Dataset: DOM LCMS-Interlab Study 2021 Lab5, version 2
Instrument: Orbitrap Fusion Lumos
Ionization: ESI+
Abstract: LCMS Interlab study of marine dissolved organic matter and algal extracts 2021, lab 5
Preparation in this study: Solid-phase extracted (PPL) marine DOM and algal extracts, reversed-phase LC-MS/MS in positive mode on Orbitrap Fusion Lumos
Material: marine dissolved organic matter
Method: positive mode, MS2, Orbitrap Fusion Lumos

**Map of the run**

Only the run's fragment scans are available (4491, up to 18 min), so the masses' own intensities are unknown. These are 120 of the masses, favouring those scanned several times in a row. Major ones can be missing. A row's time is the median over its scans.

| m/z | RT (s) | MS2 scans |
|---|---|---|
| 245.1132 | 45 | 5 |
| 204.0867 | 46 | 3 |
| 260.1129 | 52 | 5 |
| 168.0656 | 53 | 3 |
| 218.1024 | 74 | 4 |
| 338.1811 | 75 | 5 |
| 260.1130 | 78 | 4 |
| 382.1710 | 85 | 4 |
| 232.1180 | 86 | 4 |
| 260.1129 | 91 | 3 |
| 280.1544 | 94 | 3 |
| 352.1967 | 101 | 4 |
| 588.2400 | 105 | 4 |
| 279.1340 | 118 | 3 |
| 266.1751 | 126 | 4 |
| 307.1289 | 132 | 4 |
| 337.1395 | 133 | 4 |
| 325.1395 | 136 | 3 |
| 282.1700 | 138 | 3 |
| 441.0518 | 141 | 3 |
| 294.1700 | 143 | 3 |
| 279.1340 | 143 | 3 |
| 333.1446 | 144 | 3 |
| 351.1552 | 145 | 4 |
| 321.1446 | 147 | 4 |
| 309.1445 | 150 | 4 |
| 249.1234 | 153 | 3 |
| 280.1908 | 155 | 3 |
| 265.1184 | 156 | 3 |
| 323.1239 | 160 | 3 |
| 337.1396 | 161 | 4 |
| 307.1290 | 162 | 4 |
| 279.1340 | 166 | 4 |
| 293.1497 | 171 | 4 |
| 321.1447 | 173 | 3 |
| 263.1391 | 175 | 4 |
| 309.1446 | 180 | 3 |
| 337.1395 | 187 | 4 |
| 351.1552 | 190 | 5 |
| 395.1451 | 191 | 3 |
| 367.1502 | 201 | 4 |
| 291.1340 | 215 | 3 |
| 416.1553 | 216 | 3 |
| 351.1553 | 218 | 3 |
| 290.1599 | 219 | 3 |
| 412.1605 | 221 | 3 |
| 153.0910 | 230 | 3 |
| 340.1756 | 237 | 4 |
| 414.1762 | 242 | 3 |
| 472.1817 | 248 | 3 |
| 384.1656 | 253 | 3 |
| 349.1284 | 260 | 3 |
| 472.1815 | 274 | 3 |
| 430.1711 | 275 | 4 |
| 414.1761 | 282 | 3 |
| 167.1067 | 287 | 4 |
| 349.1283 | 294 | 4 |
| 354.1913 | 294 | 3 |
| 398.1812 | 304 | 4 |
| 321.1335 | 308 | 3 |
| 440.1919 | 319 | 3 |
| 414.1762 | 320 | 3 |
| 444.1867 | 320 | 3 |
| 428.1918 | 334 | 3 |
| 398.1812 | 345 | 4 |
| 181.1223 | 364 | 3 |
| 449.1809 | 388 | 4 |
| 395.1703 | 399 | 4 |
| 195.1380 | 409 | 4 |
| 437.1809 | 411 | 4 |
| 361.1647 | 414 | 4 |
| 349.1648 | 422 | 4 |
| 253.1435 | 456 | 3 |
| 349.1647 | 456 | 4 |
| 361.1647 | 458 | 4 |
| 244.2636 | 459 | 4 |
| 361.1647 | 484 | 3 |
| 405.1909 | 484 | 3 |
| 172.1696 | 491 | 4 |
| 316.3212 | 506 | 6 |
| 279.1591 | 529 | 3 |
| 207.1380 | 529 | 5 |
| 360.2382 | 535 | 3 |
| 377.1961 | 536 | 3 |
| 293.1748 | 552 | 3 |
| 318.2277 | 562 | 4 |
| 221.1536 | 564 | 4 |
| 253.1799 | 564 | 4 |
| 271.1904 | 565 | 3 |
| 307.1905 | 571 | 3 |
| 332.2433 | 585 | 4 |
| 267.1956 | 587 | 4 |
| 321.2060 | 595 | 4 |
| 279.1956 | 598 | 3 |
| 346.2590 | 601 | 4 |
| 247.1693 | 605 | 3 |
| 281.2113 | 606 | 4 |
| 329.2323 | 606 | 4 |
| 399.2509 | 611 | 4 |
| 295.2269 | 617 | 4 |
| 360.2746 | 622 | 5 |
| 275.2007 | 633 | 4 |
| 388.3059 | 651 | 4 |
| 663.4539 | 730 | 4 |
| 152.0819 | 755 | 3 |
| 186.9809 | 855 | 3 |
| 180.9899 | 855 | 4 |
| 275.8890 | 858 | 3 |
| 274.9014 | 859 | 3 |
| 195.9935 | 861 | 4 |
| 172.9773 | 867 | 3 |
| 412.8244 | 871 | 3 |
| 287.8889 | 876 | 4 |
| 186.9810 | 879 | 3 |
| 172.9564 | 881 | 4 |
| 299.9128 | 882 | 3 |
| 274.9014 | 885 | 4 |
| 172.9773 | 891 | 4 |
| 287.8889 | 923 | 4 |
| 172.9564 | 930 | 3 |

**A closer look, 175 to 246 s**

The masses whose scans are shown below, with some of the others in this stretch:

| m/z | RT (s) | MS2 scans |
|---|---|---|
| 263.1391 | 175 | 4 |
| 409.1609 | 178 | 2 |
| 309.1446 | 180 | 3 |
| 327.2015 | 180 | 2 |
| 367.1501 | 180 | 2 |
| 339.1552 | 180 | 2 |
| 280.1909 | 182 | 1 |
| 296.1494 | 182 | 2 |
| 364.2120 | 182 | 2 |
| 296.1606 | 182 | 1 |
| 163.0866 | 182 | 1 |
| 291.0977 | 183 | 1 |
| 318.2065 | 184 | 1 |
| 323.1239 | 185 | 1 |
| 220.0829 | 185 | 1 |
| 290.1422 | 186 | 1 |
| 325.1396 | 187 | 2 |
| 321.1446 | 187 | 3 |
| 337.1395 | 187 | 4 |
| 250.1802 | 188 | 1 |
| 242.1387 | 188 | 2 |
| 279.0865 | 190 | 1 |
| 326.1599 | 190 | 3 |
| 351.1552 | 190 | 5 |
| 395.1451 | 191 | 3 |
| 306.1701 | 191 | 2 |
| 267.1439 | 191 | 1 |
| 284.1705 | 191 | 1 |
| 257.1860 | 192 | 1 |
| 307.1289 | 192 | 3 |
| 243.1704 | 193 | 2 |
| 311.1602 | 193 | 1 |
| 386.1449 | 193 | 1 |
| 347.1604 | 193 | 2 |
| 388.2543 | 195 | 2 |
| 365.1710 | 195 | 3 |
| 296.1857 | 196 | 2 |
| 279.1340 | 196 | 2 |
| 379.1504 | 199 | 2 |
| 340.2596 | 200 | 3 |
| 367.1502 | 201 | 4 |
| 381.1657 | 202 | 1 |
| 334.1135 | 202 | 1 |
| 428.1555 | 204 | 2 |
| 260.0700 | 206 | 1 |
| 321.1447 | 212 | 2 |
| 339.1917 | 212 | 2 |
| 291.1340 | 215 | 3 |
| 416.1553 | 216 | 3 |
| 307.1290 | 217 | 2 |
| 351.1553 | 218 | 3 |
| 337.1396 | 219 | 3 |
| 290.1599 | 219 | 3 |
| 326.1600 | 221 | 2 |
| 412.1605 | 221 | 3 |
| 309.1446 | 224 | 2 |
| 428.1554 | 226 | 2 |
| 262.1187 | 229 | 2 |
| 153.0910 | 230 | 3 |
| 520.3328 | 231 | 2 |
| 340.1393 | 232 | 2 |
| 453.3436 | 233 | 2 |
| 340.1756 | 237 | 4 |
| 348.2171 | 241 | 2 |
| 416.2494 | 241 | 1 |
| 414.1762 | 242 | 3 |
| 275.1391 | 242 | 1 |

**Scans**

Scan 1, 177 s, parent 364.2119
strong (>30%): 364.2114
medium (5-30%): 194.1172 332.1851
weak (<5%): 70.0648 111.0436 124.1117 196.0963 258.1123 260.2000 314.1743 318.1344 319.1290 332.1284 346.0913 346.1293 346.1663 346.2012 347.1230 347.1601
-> C20H30NO5+; most likely C20H29NO5 as [M+H]+. No structure assigned.
Assigned peaks: 364.2114 C20H30NO5+ (precursor); 346.2012 C20H28NO4+ loss of H2O; 332.1851 C19H26NO4+ loss of CH4O; 314.1743 C19H24NO3+; 260.2000 C17H26NO+; 196.0963 C10H14NO3+; 194.1172 C11H16NO2+; 124.1117 C8H14N+; 111.0436 C6H7O2+; 70.0648 C4H8N+

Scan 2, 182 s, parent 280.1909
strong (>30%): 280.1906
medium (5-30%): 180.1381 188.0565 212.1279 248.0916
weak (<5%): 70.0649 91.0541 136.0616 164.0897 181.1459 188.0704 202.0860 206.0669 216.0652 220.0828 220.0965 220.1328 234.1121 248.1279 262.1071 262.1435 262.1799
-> Best ion formula, uncertain: C16H26NO3+. This scan alone may not settle the call.

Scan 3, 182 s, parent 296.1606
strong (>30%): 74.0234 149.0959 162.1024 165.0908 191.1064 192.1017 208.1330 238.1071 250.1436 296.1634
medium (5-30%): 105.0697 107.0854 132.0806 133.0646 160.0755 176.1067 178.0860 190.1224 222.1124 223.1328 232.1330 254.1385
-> Best ion formula, uncertain: C14H22N3O4+.
Assigned peaks: 296.1634 C14H22N3O4+ (precursor); 254.1385 C13H20NO4+ loss of CH2N2; 238.1071 C12H16NO4+ loss of C2H6N2; 223.1328 C13H19O3+ loss of CH3N3O; 222.1124 C12H16NO3+ loss of C2H6N2O; 208.1330 C12H18NO2+ loss of C2H4N2O2; 192.1017 C11H14NO2+; 191.1064 C12H15O2+; 190.1224 C12H16NO+; 178.0860 C10H12NO2+; 176.1067 C11H14NO+; 165.0908 C10H13O2+; 162.1024 C9H12N3+; 160.0755 C10H10NO+; 149.0959 C10H13O+; 133.0646 C9H9O+; 132.0806 C9H10N+; 107.0854 C8H11+; 105.0697 C8H9+; 74.0234 C2H4NO2+

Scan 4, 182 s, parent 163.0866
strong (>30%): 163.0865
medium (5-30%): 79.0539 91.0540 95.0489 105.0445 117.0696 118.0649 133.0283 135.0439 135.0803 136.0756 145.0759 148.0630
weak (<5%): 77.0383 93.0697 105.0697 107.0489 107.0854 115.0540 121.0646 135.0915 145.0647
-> C9H11N2O+; most likely C9H10N2O as [M+H]+. No structure assigned.
Assigned peaks: 163.0865 C9H11N2O+ (precursor); 148.0630 C8H8N2O+•; 145.0759 C9H9N2+ loss of H2O; 136.0756 C8H10NO+ loss of HCN; 135.0915 C8H11N2+ loss of CO; 121.0646 C8H9O+ loss of CH2N2; 118.0649 C8H8N+ loss of CH3NO; 107.0854 C8H11+ loss of CN2O; 107.0489 C7H7O+ loss of C2H4N2; 105.0697 C8H9+ loss of CH2N2O; 105.0445 C6H5N2+ loss of C3H6O; 95.0489 C6H7O+ loss of C3H4N2; 93.0697 C7H9+ loss of C2H2N2O; 91.0540 C7H7+ loss of C2H4N2O; 79.0539 C6H7+ loss of C3H4N2O; 77.0383 C6H5+ loss of C3H6N2O

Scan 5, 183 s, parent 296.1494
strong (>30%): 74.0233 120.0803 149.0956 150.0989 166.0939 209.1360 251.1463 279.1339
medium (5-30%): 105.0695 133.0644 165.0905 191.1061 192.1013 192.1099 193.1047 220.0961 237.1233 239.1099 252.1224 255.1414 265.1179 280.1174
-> The ion is C15H22NO5+. This scan alone may not settle the call. Much of the strong signal is not assigned to this ion.

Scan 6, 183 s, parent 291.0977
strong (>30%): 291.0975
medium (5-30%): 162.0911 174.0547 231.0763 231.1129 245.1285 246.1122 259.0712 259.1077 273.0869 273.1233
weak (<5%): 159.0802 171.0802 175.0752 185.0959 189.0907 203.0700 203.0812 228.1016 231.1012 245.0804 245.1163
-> Best ion formula, uncertain: C14H15N2O5+. May be an in-source fragment.
Assigned peaks: 291.0975 C14H15N2O5+ (precursor); 273.0869 C14H13N2O4+ loss of H2O; 259.0712 C13H11N2O4+ loss of CH4O; 231.0763 C12H11N2O3+ loss of C2H4O2; 203.0812 C11H11N2O2+ loss of C3H4O3; 203.0700 C12H11O3+ loss of C2H4N2O2; 189.0907 C12H13O2+; 185.0959 C13H13O+; 175.0752 C11H11O2+; 174.0547 C10H8NO2+; 171.0802 C12H11O+; 162.0911 C10H12NO+; 159.0802 C11H11O+

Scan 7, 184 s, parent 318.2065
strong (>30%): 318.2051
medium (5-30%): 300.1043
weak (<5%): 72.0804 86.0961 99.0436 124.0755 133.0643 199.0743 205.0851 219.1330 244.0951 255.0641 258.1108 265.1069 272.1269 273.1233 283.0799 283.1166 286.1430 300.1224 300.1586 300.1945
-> Best ion formula, uncertain: C19H28NO3+. This scan alone may not settle the call.

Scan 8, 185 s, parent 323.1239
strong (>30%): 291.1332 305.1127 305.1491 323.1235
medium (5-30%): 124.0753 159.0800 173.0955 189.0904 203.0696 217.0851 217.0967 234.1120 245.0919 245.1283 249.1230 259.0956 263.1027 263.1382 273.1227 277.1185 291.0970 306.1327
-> Best ion formula, uncertain: C15H19N2O6+.
Assigned peaks: 323.1235 C15H19N2O6+ (precursor); 305.1127 C15H17N2O5+ loss of H2O; 291.0970 C14H15N2O5+ loss of CH4O; 277.1185 C14H17N2O4+ loss of CH2O2; 263.1027 C13H15N2O4+ loss of C2H4O2; 249.1230 C13H17N2O3+ loss of C2H2O3; 245.1283 C14H17N2O2+ loss of CH2O4; 245.0919 C13H13N2O3+ loss of C2H6O3; 234.1120 C13H16NO3+ loss of C2H3NO3; 217.0967 C12H13N2O2+; 217.0851 C13H13O3+; 203.0696 C12H11O3+; 189.0904 C12H13O2+; 173.0955 C12H13O+; 159.0800 C11H11O+; 124.0753 C7H10NO+

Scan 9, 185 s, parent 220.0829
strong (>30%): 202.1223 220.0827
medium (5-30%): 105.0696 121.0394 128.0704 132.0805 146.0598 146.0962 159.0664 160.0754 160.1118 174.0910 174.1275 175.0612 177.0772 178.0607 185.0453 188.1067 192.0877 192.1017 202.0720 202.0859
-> The ion is C9H10N5O2+.

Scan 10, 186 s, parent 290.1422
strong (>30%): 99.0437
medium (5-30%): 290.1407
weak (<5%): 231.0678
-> The ion is C13H24NO4S+.
Assigned peaks: 290.1407 C13H24NO4S+ (precursor); 231.0678 C10H15O4S+ loss of C3H9N; 99.0437 C5H7O2+

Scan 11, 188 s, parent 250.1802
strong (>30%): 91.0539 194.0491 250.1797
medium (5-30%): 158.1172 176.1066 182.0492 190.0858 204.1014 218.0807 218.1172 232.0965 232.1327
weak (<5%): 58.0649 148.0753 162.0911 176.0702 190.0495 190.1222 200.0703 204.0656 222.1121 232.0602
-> The ion is C15H24NO2+.

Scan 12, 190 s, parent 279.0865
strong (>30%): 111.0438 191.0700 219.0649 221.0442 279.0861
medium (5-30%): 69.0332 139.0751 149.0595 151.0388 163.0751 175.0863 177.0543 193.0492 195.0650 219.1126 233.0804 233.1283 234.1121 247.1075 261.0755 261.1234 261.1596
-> The ion is C14H15O6+.
Assigned peaks: 279.0861 C14H15O6+ (precursor); 261.0755 C14H13O5+ loss of H2O; 233.0804 C13H13O4+ loss of CH2O2; 221.0442 C11H9O5+ loss of C3H6O; 219.0649 C12H11O4+ loss of C2H4O2; 195.0650 C10H11O4+ loss of C4H4O2; 193.0492 C10H9O4+ loss of C4H6O2; 191.0700 C11H11O3+ loss of C3H4O3; 177.0543 C10H9O3+; 163.0751 C10H11O2+; 151.0388 C8H7O3+; 149.0595 C9H9O2+; 139.0751 C8H11O2+; 111.0438 C6H7O2+; 69.0332 C4H5O+

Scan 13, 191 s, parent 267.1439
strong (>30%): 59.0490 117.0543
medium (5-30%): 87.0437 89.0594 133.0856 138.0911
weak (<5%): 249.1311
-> C11H23O7+; most likely C11H22O7 as [M+H]+. No structure assigned. Likely class: Carboxylic acids and derivatives.
Structure candidates for C11H22O7 [M+H]+, most likely first: COC(=O)COCCOCCOCCOCCO 0.22; other 0.78
Assigned peaks: 133.0856 C6H13O3+; 117.0543 C5H9O3+; 89.0594 C4H9O2+; 87.0437 C4H7O2+; 59.0490 C3H7O+

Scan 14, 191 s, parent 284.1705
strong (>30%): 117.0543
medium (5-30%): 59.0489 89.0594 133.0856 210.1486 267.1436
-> Comes out with scan 13, and together they fit one molecule, C11H22O7, as [M+H]+ there and [M+NH4]+ here. The ion is then C11H26NO7+.
Assigned peaks: 267.1436 C11H23O7+ loss of NH3; 133.0856 C6H13O3+; 117.0543 C5H9O3+; 89.0594 C4H9O2+; 59.0489 C3H7O+

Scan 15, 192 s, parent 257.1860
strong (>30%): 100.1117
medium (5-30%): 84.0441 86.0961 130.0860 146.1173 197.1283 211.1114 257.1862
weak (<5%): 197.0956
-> The ion is C13H25N2O3+. Likely class: Carboxylic acids and derivatives.
Assigned peaks: 257.1862 C13H25N2O3+ (precursor); 197.1283 C10H17N2O2+ loss of C3H8O; 146.1173 C7H16NO2+; 130.0860 C6H12NO2+; 100.1117 C6H14N+; 86.0961 C5H12N+; 84.0441 C4H6NO+

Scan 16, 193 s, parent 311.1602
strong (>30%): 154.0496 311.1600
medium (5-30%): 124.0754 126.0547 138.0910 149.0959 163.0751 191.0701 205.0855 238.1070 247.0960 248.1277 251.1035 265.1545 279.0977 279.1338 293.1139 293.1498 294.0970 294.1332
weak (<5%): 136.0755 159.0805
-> The ion is C15H23N2O5+.
Assigned peaks: 311.1600 C15H23N2O5+ (precursor); 294.1332 C15H20NO5+ loss of NH3; 293.1498 C15H21N2O4+ loss of H2O; 279.1338 C14H19N2O4+ loss of CH4O; 265.1545 C14H21N2O3+ loss of CH2O2; 248.1277 C14H18NO3+ loss of CH5NO2; 247.0960 C14H15O4+; 238.1070 C12H16NO4+ loss of C3H7NO; 205.0855 C12H13O3+; 191.0701 C11H11O3+; 163.0751 C10H11O2+; 159.0805 C11H11O+; 154.0496 C7H8NO3+; 149.0959 C10H13O+; 138.0910 C8H12NO+; 136.0755 C8H10NO+; 126.0547 C6H8NO2+; 124.0754 C7H10NO+

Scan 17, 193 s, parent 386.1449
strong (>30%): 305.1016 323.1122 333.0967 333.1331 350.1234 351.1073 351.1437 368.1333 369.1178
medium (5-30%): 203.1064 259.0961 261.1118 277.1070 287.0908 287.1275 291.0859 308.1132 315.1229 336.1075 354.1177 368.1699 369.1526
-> The ion is C17H24NO9+.
Assigned peaks: 369.1178 C17H21O9+ loss of NH3; 368.1333 C17H22NO8+ loss of H2O; 354.1177 C16H20NO8+ loss of CH4O; 351.1073 C17H19O8+ loss of H2O + NH3; 350.1234 C17H20NO7+ loss of 2 H2O; 336.1075 C16H18NO7+; 333.0967 C17H17O7+ loss of 2 H2O + NH3; 323.1122 C16H19O7+ loss of CH5NO2; 308.1132 C15H18NO6+ loss of C2H6O3; 305.1016 C16H17O6+; 291.0859 C15H15O6+; 287.0908 C16H15O5+; 277.1070 C15H17O5+; 261.1118 C15H17O4+; 259.0961 C15H15O4+; 203.1064 C13H15O2+

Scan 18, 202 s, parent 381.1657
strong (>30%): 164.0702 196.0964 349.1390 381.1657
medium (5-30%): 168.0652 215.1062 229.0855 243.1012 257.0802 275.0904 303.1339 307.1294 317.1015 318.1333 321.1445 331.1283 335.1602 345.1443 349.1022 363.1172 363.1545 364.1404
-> The ion is C18H25N2O7+.
Assigned peaks: 381.1657 C18H25N2O7+ (precursor); 363.1545 C18H23N2O6+ loss of H2O; 349.1390 C17H21N2O6+ loss of CH4O; 345.1443 C18H21N2O5+ loss of 2 H2O; 335.1602 C17H23N2O5+ loss of CH2O2; 331.1283 C17H19N2O5+; 321.1445 C16H21N2O5+ loss of C2H4O2; 318.1333 C17H20NO5+ loss of CH5NO2; 317.1015 C17H17O6+; 303.1339 C16H19N2O4+ loss of C2H6O3; 275.0904 C15H15O5+; 257.0802 C15H13O4+; 243.1012 C15H15O3+; 229.0855 C14H13O3+; 215.1062 C14H15O2+; 196.0964 C10H14NO3+; 168.0652 C8H10NO3+; 164.0702 C9H10NO2+

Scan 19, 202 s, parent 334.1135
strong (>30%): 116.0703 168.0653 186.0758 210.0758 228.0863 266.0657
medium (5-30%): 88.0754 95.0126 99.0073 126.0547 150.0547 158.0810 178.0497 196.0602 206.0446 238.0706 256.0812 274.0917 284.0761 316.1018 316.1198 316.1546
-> Best ion formula, uncertain: C13H20NO9+.
Assigned peaks: 316.1018 C13H18NO8+ loss of H2O; 284.0761 C12H14NO7+; 274.0917 C11H16NO7+ loss of C2H4O2; 266.0657 C12H12NO6+; 256.0812 C11H14NO6+ loss of C2H6O3; 238.0706 C11H12NO5+; 228.0863 C10H14NO5+; 210.0758 C10H12NO4+; 206.0446 C10H8NO4+; 196.0602 C9H10NO4+; 186.0758 C8H12NO4+; 178.0497 C9H8NO3+; 168.0653 C8H10NO3+; 158.0810 C7H12NO3+; 150.0547 C8H8NO2+; 126.0547 C6H8NO2+; 116.0703 C5H10NO2+; 99.0073 C4H3O3+; 95.0126 C5H3O2+; 88.0754 C4H10NO+

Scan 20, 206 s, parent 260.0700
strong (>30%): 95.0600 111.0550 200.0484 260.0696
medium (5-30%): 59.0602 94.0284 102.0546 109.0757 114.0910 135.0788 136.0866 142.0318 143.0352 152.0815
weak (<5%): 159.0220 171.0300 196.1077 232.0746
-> C9H14N3O4S+; most likely C9H13N3O4S as [M+H]+. No structure assigned. Likely class: Carboxylic acids and derivatives.
Assigned peaks: 260.0696 C9H14N3O4S+ (precursor); 232.0746 C8H14N3O3S+ loss of CO; 200.0484 C7H10N3O2S+ loss of C2H4O2; 196.1077 C9H14N3O2+ loss of O2S; 159.0220 C5H7N2O2S+; 152.0815 C7H10N3O+; 142.0318 C6H8NOS+; 136.0866 C7H10N3+; 114.0910 C6H12NO+; 111.0550 C5H7N2O+; 109.0757 C6H9N2+; 102.0546 C4H8NO2+; 95.0600 C5H7N2+; 94.0284 C5H4NO+; 59.0602 C2H7N2+

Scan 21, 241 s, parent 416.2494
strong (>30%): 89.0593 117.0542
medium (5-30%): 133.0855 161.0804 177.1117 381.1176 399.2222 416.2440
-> Tentatively COC(=O)COCCOCCOCCOCCOCCOCCOCCO or a related isomer (C17H34O10, [M+NH4]+). Likely class: Carboxylic acids and derivatives.
Structure candidates for C17H34O10 [M+NH4]+, most likely first: COC(=O)COCCOCCOCCOCCOCCOCCOCCO 0.38; other 0.62
Assigned peaks: 416.2440 C17H38NO10+ (precursor); 399.2222 C17H35O10+ loss of NH3; 177.1117 C8H17O4+; 161.0804 C7H13O4+; 133.0855 C6H13O3+; 117.0542 C5H9O3+; 89.0593 C4H9O2+

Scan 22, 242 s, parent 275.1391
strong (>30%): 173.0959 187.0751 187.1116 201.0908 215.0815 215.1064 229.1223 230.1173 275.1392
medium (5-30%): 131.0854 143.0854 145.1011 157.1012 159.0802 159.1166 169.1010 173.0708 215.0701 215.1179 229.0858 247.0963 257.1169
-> The ion is C15H19N2O3+. This scan alone may not settle the call.
Assigned peaks: 275.1392 C15H19N2O3+ (precursor); 230.1173 C14H16NO2+ loss of CH3NO; 229.0858 C14H13O3+ loss of CH6N2; 215.1179 C13H15N2O+ loss of C2H4O2; 215.1064 C14H15O2+ loss of CH4N2O; 215.0815 C12H11N2O2+ loss of C3H8O; 215.0701 C13H11O3+ loss of C2H8N2; 201.0908 C13H13O2+ loss of C2H6N2O; 187.1116 C13H15O+ loss of C2H4N2O2; 187.0751 C12H11O2+ loss of C3H8N2O; 173.0959 C12H13O+; 173.0708 C10H9N2O+; 169.1010 C13H13+; 159.1166 C12H15+; 159.0802 C11H11O+; 157.1012 C12H13+; 145.1011 C11H13+; 143.0854 C11H11+; 131.0854 C10H11+

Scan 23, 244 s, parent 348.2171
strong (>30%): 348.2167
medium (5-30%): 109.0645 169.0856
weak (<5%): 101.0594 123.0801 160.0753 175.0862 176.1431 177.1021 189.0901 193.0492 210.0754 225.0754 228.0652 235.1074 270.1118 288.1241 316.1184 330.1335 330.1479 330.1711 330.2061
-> Best ion formula, uncertain: C20H30NO4+.
Assigned peaks: 348.2167 C20H30NO4+ (precursor); 330.2061 C20H28NO3+ loss of H2O; 210.0754 C10H12NO4+; 193.0492 C10H9O4+; 189.0901 C12H13O2+; 176.1431 C12H18N+; 169.0856 C9H13O3+; 160.0753 C10H10NO+; 123.0801 C8H11O+; 109.0645 C7H9O+; 101.0594 C5H9O2+

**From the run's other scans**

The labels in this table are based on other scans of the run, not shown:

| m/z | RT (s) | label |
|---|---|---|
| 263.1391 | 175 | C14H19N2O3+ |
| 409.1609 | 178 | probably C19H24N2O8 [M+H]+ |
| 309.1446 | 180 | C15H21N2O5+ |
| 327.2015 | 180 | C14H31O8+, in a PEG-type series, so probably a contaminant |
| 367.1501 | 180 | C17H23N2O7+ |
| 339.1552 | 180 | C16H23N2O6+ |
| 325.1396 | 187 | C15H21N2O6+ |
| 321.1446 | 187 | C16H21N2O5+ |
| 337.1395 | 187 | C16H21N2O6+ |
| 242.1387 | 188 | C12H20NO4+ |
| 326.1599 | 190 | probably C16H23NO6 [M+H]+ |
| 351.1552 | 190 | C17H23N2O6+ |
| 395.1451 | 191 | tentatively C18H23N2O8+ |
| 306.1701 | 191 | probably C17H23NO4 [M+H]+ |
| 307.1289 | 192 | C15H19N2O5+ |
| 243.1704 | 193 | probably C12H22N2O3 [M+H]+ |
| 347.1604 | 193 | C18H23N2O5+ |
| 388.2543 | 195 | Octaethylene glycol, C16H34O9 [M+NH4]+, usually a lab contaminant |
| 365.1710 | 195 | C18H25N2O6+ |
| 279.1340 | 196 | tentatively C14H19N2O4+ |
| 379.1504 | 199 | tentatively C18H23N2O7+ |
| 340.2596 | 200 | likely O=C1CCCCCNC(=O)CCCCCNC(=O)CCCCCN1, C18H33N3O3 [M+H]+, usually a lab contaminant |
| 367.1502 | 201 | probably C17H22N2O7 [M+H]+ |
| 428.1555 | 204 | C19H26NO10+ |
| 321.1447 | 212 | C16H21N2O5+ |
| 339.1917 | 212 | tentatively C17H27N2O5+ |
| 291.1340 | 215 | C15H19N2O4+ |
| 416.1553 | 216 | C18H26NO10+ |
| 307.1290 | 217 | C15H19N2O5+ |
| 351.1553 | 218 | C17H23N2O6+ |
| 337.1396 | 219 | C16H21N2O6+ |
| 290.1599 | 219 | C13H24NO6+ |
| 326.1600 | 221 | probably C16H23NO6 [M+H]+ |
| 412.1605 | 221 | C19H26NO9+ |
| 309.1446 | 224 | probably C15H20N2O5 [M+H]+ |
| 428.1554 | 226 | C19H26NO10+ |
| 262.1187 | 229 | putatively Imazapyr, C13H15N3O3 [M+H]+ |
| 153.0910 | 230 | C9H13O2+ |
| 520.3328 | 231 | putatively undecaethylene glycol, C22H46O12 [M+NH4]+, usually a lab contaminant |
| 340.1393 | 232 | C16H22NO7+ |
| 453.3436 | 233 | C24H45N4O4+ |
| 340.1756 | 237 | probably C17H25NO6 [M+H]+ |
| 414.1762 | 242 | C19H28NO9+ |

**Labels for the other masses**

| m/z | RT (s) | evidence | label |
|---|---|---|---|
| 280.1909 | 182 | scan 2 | tentatively C16H26NO3+ |
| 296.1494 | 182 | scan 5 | probably C15H22NO5+ (the spectrum may be mixed) |
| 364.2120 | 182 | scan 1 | probably C20H29NO5 [M+H]+ |
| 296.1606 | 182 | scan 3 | tentatively C14H22N3O4+ |
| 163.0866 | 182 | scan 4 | probably C9H10N2O [M+H]+ |
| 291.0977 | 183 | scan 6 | tentatively C14H15N2O5+ |
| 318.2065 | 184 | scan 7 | tentatively C19H28NO3+ |
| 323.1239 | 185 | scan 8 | tentatively C15H19N2O6+ |
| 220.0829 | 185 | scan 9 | probably C9H10N5O2+ |
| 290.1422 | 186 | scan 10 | C13H24NO4S+ |
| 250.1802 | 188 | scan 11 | probably C15H24NO2+ |
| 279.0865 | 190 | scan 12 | C14H15O6+ |
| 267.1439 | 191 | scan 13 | probably C11H22O7 [M+H]+ |
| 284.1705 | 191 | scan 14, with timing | probably [M+NH4]+ of the molecule that gives 267.1439 (C11H22O7) |
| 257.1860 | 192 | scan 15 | C13H25N2O3+ |
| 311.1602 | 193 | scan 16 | C15H23N2O5+ |
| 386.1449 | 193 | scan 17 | C17H24NO9+ |
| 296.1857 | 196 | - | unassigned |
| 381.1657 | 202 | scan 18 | C18H25N2O7+ |
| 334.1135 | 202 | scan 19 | tentatively C13H20NO9+ |
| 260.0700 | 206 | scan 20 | probably C9H13N3O4S [M+H]+ |
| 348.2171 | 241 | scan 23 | tentatively C20H30NO4+ |
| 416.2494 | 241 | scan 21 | tentatively COC(=O)COCCOCCOCCOCCOCCOCCOCCO or an isomer, C17H34O10 [M+NH4]+, usually a lab contaminant |
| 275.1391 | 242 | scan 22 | probably C15H19N2O3+ |

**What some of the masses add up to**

- At 191 s, 2 masses probably come from one molecule, C11H22O7: 267.1439 [M+H]+ and 284.1705 [M+NH4]+.